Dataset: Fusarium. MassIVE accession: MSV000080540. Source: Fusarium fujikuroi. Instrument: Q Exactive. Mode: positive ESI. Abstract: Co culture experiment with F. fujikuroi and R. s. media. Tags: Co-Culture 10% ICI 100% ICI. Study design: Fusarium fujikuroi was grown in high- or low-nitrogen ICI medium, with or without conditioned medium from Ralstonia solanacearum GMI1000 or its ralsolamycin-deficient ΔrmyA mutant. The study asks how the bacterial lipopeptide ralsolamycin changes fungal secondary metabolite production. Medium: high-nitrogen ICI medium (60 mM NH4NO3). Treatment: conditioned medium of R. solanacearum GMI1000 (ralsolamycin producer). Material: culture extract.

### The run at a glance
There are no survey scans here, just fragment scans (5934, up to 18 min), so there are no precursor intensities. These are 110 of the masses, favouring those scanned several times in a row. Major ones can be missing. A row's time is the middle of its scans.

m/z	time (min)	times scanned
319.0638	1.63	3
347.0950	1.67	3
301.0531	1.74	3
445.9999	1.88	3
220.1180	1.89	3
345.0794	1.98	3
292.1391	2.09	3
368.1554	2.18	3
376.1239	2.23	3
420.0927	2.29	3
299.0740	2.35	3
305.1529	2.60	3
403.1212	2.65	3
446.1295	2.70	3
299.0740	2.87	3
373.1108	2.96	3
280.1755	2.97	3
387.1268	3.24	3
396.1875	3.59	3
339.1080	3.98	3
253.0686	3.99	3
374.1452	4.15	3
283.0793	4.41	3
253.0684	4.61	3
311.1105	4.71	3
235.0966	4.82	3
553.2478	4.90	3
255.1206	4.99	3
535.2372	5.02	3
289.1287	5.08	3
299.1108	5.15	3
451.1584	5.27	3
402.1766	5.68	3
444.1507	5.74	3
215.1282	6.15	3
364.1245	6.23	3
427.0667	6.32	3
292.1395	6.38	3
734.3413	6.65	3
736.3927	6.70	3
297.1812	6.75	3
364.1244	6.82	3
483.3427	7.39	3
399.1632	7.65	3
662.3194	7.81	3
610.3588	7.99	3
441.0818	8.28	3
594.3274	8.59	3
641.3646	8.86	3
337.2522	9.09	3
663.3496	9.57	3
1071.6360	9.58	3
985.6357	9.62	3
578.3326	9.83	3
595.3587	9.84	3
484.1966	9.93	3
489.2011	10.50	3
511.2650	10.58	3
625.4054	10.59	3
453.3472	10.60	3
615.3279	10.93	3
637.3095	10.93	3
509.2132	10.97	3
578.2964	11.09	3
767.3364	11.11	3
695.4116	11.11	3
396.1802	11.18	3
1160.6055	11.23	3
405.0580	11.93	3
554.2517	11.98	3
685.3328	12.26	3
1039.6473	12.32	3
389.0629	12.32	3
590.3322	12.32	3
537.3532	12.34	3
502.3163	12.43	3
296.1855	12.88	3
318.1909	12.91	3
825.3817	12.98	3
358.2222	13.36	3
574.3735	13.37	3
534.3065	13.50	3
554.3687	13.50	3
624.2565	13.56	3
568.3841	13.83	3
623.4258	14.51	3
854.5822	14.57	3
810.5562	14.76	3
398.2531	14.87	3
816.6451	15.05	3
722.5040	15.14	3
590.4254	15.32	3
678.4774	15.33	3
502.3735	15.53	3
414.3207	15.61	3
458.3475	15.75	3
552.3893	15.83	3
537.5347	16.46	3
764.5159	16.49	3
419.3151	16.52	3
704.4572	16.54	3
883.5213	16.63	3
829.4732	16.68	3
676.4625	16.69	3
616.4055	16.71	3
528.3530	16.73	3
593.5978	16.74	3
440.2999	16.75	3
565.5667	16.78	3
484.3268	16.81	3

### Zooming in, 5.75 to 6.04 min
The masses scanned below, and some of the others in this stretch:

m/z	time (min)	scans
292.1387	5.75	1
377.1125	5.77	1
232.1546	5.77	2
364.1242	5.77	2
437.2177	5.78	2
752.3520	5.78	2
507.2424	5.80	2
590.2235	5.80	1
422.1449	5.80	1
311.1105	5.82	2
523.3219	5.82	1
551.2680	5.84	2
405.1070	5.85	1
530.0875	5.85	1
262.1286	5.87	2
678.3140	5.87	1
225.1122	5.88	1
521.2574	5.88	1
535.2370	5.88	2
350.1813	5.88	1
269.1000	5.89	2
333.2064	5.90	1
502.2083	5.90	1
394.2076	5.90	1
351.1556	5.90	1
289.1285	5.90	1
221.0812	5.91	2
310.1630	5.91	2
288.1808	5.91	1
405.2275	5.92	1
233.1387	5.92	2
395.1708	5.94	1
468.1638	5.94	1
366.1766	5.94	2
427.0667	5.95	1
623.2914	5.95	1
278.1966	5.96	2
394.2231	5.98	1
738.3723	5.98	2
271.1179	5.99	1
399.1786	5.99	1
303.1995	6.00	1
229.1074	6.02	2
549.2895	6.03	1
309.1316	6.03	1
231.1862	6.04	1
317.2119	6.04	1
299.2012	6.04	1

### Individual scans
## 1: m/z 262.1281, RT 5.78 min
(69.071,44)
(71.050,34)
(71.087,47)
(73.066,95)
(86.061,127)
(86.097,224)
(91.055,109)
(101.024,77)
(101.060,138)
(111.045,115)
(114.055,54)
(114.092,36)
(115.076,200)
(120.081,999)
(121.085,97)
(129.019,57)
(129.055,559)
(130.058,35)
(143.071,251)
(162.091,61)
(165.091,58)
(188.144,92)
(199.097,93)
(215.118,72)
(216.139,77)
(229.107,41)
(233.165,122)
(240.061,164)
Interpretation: Best ion formula, uncertain: C11H20NO6+. This spectrum alone may not be enough to confirm it. Estimated probability 0.77.
Peak formulas, by exact mass: 69.071 = C5H9+ | 71.087 = C5H11+ | 73.066 = C4H9O+ | 86.061 = C4H8NO+ | 86.097 = C5H12N+ | 91.055 = C7H7+ | 101.024 = C4H5O3+ | 101.060 = C5H9O2+ | 111.045 = C6H7O2+ | 114.055 = C5H8NO2+ | 115.076 = C6H11O2+ | 120.081 = C8H10N+ | 129.019 = C5H5O4+ | 129.055 = C6H9O3+ | 162.091 = C10H12NO+ | 165.091 = C10H13O2+ | 199.097 = C10H15O4+

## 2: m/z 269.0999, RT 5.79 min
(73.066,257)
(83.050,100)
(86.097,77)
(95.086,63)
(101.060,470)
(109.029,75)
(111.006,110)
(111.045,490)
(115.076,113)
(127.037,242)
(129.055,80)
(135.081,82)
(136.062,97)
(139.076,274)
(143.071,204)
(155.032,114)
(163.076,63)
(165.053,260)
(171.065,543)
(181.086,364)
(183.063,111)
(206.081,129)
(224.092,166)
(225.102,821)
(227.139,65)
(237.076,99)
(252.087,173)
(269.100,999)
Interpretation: Best ion formula, uncertain: C11H18NaO6+. Another ion of the same compound would help confirm this. Estimated probability 0.71.
Peak formulas, by exact mass: 73.066 = C4H9O+ | 83.050 = C5H7O+ | 95.086 = C7H11+ | 101.060 = C5H9O2+ | 109.029 = C6H5O2+ | 111.006 = C3H4NaO3+ | 111.045 = C6H7O2+ | 115.076 = C6H11O2+ | 127.037 = C4H8NaO3+ | 129.055 = C6H9O3+ | 135.081 = C9H11O+ | 139.076 = C8H11O2+ | 155.032 = C5H8NaO4+ | 163.076 = C10H11O2+ | 165.053 = C7H10NaO3+ | 171.065 = C8H11O4+ | 181.086 = C10H13O3+ | 183.063 = C7H12NaO4+ | 269.100 = precursor

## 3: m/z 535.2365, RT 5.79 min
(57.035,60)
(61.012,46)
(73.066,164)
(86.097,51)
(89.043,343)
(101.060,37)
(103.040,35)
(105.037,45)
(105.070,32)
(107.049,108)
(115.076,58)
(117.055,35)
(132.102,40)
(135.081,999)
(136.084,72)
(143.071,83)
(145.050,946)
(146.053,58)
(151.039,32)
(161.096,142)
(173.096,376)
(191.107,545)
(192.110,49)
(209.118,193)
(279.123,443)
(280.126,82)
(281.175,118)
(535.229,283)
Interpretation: Low-mass fragments fit 135.081 C9H11O+, 115.076 C6H11O2+, 86.097 C5H12N+.

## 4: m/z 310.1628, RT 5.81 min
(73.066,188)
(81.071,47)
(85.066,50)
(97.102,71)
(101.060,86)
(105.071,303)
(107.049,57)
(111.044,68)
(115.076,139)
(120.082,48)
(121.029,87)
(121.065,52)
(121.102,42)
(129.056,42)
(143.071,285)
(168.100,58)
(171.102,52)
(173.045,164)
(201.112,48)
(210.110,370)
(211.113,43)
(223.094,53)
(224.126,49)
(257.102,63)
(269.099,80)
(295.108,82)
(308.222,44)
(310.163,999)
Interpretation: Low-mass fragments fit 171.102 C9H15O3+, 129.056 C6H9O3+, 121.102 C9H13+, 120.082 C8H10N+, 115.076 C6H11O2+, 111.044 C6H7O2+, 107.049 C7H7O+, 105.071 C8H9+, 101.060 C5H9O2+, 97.102 C7H13+, 85.066 C5H9O+, 81.071 C6H9+.

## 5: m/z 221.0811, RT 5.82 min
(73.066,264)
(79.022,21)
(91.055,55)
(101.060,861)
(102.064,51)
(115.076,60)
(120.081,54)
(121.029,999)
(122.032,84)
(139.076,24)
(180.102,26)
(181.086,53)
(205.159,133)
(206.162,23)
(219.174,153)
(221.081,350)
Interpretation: Ion C12H13O4+, likely [M+H]+ of C12H12O4; structure open. This scan alone may not settle the call. Estimated probability 0.72.
Peak formulas, by exact mass: 73.066 = C4H9O+ | 91.055 = C7H7+ | 101.060 = C5H9O2+ | 121.029 = C7H5O2+ | 221.081 = precursor

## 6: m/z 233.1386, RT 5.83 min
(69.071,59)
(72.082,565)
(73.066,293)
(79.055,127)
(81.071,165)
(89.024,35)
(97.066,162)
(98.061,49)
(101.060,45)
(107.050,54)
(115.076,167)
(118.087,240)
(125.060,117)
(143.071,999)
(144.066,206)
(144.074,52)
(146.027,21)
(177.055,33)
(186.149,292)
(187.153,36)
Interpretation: Best ion formula, uncertain: C11H21O5+. Another ion of the same compound would help confirm this. Estimated probability 0.71.
Peak formulas, by exact mass: 69.071 = C5H9+ | 73.066 = C4H9O+ | 79.055 = C6H7+ | 81.071 = C6H9+ | 97.066 = C6H9O+ | 101.060 = C5H9O2+ | 107.050 = C7H7O+ | 115.076 = C6H11O2+ | 125.060 = C7H9O2+

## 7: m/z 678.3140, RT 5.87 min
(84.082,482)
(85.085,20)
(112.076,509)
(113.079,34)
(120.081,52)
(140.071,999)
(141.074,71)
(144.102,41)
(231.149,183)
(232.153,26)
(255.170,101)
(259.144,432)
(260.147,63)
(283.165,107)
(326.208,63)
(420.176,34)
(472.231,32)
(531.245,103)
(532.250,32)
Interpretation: Low-mass fragments fit 140.071 C7H10NO2+, 120.081 C8H10N+, 112.076 C6H10NO+, 84.082 C5H10N+. Commonly read as 84.082 (lysine or pipecolate immonium), though other structures fit.

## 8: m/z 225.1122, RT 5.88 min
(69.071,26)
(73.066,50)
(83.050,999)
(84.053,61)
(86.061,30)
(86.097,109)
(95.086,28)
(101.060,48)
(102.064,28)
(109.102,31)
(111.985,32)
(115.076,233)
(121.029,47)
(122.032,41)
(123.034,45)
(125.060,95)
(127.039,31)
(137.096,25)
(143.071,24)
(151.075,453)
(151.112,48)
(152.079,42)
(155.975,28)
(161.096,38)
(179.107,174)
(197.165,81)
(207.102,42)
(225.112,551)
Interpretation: Best formula C12H16O4 as [M+H]+; not identified further.
Peak formulas, by exact mass: 73.066 = C4H9O+ | 83.050 = C5H7O+ | 101.060 = C5H9O2+ | 115.076 = C6H11O2+ | 121.029 = C7H5O2+ | 125.060 = C7H9O2+ | 151.075 = C9H11O2+ | 151.112 = C10H15O+ | 179.107 = C11H15O2+ | 207.102 = C12H15O3+ | 225.112 = precursor

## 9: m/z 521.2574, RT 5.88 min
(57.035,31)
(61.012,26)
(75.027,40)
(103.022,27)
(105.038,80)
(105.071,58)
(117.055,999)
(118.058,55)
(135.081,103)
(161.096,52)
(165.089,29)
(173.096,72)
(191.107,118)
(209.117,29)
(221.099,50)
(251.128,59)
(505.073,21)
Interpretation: Candidate ion formulas, none certain: C28H41O7S+ 0.22. Low-mass fragments fit 135.081 C9H11O+, 117.055 C5H9O3+, 105.071 C8H9+.

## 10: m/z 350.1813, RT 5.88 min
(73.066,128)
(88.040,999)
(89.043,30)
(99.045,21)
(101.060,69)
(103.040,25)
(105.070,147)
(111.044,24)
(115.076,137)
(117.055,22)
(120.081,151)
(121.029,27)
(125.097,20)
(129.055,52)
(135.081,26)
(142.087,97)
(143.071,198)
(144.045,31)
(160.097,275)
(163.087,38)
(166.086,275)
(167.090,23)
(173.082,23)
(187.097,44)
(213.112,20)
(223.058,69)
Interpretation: Best ion formula, uncertain: C15H28NO8+. This scan alone may not settle the call. Estimated probability 0.72.
Peak formulas, by exact mass: 73.066 = C4H9O+ | 101.060 = C5H9O2+ | 105.070 = C8H9+ | 115.076 = C6H11O2+ | 129.055 = C6H9O3+ | 160.097 = C7H14NO3+ | 166.086 = C9H12NO2+ | 187.097 = C9H15O4+

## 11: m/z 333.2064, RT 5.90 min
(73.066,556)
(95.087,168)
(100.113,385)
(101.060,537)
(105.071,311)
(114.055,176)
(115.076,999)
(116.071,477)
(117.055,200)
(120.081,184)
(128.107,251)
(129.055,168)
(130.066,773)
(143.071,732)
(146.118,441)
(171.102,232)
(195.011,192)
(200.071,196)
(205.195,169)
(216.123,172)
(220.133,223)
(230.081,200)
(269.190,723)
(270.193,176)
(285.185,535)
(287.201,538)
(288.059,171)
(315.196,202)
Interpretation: Mass differences fit H2O to 315.196. Low-mass fragments fit 171.102 C9H15O3+, 130.066 C9H8N+, 129.055 C6H9O3+, 128.107 C7H14NO+, 120.081 C8H10N+, 117.055 C5H9O3+, 116.071 C5H10NO2+, 115.076 C6H11O2+, 114.055 C5H8NO2+, 105.071 C8H9+, 101.060 C5H9O2+, 100.113 C6H14N+. Commonly read as 130.066 (indole methylene), 120.081 (phenylalanine immonium), though other structures fit.

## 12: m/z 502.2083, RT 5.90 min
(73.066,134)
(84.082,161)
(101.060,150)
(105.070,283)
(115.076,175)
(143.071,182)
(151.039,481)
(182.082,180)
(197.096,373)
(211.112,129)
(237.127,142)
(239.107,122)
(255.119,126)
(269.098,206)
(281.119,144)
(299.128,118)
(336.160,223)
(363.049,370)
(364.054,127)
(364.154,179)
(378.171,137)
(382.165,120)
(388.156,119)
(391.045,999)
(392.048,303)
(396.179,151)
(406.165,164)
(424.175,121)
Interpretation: Low-mass fragments fit 115.076 C6H11O2+, 105.070 C8H9+, 101.060 C5H9O2+, 84.082 C5H10N+. Commonly read as 84.082 (lysine or pipecolate immonium), though other structures fit.

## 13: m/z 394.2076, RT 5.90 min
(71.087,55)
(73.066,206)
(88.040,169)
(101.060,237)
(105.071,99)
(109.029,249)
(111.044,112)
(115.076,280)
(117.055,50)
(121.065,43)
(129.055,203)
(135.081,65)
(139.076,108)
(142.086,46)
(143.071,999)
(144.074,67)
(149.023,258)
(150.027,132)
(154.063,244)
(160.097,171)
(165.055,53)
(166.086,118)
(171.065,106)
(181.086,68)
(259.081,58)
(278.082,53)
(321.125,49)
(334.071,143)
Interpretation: Candidate ion formulas, none certain: C17H32NO9+ 0.58. Under C17H32NO9+: peaks explained: 181.086 C10H13O3+, 171.065 C8H11O4+, 166.086 C9H12NO2+, 165.055 C9H9O3+, 160.097 C7H14NO3+, 149.023 C8H5O3+, 139.076 C8H11O2+, 135.081 C9H11O+, 129.055 C6H9O3+, 121.065 C8H9O+, 117.055 C5H9O3+, 115.076 C6H11O2+, 111.044 C6H7O2+, 109.029 C6H5O2+, 105.071 C8H9+, 101.060 C5H9O2+, 73.066 C4H9O+, 71.087 C5H11+.

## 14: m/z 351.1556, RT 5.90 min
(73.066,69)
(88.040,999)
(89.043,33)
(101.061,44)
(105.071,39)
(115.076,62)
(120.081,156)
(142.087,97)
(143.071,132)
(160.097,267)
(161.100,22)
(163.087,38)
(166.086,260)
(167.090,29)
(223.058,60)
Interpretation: Candidate ion formulas, none certain: C17H23N2O6+ 0.16. Low-mass fragments fit 142.087 C7H12NO2+, 120.081 C8H10N+, 115.076 C6H11O2+, 88.040 C3H6NO2+. Commonly read as 120.081 (phenylalanine immonium), though other structures fit.

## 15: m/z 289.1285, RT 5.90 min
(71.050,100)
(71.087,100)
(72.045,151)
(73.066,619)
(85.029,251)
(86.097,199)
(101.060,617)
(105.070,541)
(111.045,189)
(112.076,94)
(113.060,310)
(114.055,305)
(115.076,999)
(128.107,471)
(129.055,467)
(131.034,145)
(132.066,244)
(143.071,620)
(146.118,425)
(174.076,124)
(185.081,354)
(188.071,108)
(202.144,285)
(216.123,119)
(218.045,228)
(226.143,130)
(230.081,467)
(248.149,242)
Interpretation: Best ion formula, uncertain: C14H17N4O3+. This spectrum alone may not be enough to confirm it. Estimated probability 0.57.
Peak formulas, by exact mass: 71.050 = C4H7O+ | 71.087 = C5H11+ | 72.045 = C3H6NO+ | 73.066 = C4H9O+ | 85.029 = C4H5O2+ | 86.097 = C5H12N+ | 101.060 = C5H9O2+ | 105.070 = C8H9+ | 111.045 = C6H7O2+ | 112.076 = C6H10NO+ | 113.060 = C6H9O2+ | 114.055 = C5H8NO2+ | 115.076 = C6H11O2+ | 129.055 = C6H9O3+ | 132.066 = C5H10NO3+ | 188.071 = C11H10NO2+ | 230.081 = C13H12NO3+

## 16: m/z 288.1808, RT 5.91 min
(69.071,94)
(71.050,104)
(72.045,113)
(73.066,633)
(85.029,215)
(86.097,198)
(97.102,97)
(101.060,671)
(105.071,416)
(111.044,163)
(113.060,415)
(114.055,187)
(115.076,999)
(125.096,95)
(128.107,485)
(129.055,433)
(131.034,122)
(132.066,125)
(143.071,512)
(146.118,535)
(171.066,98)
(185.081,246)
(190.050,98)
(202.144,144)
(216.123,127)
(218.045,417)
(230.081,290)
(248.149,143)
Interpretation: Ion C14H26NO5+, likely [M+H]+ of C14H25NO5; structure open. Estimated probability 0.80.
Peak formulas, by exact mass: 69.071 = C5H9+ | 71.050 = C4H7O+ | 72.045 = C3H6NO+ | 73.066 = C4H9O+ | 85.029 = C4H5O2+ | 86.097 = C5H12N+ | 97.102 = C7H13+ | 101.060 = C5H9O2+ | 105.071 = C8H9+ | 111.044 = C6H7O2+ | 113.060 = C6H9O2+ | 114.055 = C5H8NO2+ | 115.076 = C6H11O2+ | 125.096 = C8H13O+ | 128.107 = C7H14NO+ | 129.055 = C6H9O3+ | 131.034 = C5H7O4+ | 132.066 = C5H10NO3+ | 146.118 = C7H16NO2+ | 171.066 = C8H11O4+ | 185.081 = C9H13O4+ | 202.144 = C10H20NO3+ | 216.123 = C10H18NO4+ | 248.149 = C11H22NO5+

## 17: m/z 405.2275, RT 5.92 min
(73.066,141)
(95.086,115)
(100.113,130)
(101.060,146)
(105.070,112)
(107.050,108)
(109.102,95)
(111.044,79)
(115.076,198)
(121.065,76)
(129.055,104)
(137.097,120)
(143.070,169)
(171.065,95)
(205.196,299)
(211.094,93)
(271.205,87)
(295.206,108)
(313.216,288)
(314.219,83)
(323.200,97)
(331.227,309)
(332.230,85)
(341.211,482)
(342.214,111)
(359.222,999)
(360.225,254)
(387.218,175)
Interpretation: Ion C23H33O6+, likely [M+H]+ of C23H32O6; structure open. This scan alone may not settle the call. Estimated probability 0.77.
Peak formulas, by exact mass: 73.066 = C4H9O+ | 95.086 = C7H11+ | 101.060 = C5H9O2+ | 105.070 = C8H9+ | 107.050 = C7H7O+ | 109.102 = C8H13+ | 111.044 = C6H7O2+ | 115.076 = C6H11O2+ | 121.065 = C8H9O+ | 129.055 = C6H9O3+ | 137.097 = C9H13O+ | 171.065 = C8H11O4+ | 205.196 = C15H25+ | 295.206 = C21H27O+ | 313.216 = C21H29O2+ | 323.200 = C22H27O2+ | 331.227 = C21H31O3+ | 341.211 = C22H29O3+ | 359.222 = C22H31O4+ | 387.218 = C23H31O5+

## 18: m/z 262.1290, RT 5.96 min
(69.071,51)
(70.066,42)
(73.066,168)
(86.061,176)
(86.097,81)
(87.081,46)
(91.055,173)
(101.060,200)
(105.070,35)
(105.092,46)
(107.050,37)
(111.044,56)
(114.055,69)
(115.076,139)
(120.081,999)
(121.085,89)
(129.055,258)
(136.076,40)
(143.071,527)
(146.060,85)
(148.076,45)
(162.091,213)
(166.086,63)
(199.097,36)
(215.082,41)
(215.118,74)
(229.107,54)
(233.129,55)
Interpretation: Candidate ion formulas, none certain: C11H20NO6+ 0.47. Low-mass fragments fit 129.055 C6H9O3+, 115.076 C6H11O2+, 114.055 C5H8NO2+, 111.044 C6H7O2+, 101.060 C5H9O2+, 86.097 C5H12N+, 86.061 C4H8NO+.

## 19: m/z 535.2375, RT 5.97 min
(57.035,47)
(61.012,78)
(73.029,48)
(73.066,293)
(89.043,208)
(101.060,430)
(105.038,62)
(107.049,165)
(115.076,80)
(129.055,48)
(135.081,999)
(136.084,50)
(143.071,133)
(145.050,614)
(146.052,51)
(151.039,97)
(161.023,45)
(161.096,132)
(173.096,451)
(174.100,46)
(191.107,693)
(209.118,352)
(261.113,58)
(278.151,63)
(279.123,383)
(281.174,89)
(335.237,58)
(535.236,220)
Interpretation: Low-mass fragments fit 135.081 C9H11O+, 115.076 C6H11O2+, 107.049 C7H7O+, 101.060 C5H9O2+.

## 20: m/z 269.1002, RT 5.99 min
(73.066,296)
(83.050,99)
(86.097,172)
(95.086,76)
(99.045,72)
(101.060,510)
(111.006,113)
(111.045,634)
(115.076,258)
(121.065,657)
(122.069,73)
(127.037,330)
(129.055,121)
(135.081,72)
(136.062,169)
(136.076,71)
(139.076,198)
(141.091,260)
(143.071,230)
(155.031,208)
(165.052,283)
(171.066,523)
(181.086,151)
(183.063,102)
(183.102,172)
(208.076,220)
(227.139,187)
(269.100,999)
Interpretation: Low-mass fragments fit 141.091 C8H13O2+, 136.062 C5H6N5+, 129.055 C6H9O3+, 115.076 C6H11O2+, 111.045 C6H7O2+, 101.060 C5H9O2+, 99.045 C5H7O2+, 95.086 C7H11+, 86.097 C5H12N+, 83.050 C5H7O+. Commonly read as 136.062 (protonated adenine), 86.097 (leucine or isoleucine immonium), though other structures fit.

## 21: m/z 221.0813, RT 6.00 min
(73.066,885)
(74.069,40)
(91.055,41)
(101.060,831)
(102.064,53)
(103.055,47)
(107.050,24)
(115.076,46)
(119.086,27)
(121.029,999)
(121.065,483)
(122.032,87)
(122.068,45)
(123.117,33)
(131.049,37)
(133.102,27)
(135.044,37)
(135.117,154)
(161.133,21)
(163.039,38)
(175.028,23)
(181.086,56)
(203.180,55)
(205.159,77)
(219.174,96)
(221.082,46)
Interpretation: Ion C12H13O4+, likely [M+H]+ of C12H12O4; structure open. Estimated probability 0.81.
Peak formulas, by exact mass: 73.066 = C4H9O+ | 91.055 = C7H7+ | 101.060 = C5H9O2+ | 103.055 = C8H7+ | 121.029 = C7H5O2+ | 121.065 = C8H9O+ | 221.082 = precursor

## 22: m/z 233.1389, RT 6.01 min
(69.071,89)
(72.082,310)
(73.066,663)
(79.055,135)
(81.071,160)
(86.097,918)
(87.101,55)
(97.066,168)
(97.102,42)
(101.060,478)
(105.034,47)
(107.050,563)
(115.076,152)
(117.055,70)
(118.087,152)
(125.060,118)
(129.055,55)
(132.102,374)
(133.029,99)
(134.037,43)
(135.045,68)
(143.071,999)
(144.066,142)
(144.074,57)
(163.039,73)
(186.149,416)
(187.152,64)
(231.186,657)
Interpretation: Low-mass fragments fit 129.055 C6H9O3+, 117.055 C5H9O3+, 115.076 C6H11O2+, 101.060 C5H9O2+, 97.066 C6H9O+, 86.097 C5H12N+, 81.071 C6H9+. Commonly read as 86.097 (leucine or isoleucine immonium), though other structures fit.

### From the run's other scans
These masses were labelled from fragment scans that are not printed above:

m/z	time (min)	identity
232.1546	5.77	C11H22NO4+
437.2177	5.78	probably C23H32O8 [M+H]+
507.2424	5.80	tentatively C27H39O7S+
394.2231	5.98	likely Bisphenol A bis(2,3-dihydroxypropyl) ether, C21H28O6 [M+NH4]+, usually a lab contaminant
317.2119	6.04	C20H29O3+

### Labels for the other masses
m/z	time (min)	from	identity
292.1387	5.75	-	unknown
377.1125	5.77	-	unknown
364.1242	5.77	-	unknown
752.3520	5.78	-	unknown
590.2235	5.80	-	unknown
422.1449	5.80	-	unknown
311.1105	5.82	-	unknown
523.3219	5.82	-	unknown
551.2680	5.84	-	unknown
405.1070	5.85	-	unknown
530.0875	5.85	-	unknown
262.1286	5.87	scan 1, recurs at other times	tentatively C11H20NO6+ (perhaps background, or a peak's tail)
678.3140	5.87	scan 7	unknown
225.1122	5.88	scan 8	probably C12H16O4 [M+H]+
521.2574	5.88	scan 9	unknown
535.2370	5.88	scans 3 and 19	unknown
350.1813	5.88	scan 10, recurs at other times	tentatively C15H28NO8+ (perhaps background, or a peak's tail)
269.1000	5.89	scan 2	tentatively C11H18NaO6+
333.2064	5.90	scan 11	unknown
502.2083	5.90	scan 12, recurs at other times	unknown (perhaps background, or a peak's tail)
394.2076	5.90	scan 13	unknown
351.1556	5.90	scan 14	unknown
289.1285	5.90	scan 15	tentatively C14H17N4O3+
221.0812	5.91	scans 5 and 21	probably C12H12O4 [M+H]+
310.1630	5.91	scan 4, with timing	probably [M+Na]+ of the molecule that gives 288.1808 (C14H25NO5)
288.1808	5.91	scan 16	probably C14H25NO5 [M+H]+
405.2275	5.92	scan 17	probably C23H32O6 [M+H]+
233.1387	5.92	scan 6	tentatively C11H21O5+
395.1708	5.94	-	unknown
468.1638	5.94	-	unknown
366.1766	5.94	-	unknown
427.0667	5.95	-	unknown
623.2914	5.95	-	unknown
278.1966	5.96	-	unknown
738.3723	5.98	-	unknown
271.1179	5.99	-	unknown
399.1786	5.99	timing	probably [M+Na]+ of the molecule that gives 394.2231 (likely Bisphenol A bis(2,3-dihydroxypropyl) ether), usually a lab contaminant
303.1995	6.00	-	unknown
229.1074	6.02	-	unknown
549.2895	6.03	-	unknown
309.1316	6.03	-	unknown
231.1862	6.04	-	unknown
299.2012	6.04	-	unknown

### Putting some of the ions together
- At 5.91 min, 2 masses probably come from one molecule, C14H25NO5: 288.1808 [M+H]+ and 310.1630 [M+Na]+.
- At 5.98 min, 2 masses probably come from one molecule, likely Bisphenol A bis(2,3-dihydroxypropyl) ether (C21H28O6), usually a lab contaminant: 394.2231 [M+NH4]+ and 399.1786 [M+Na]+.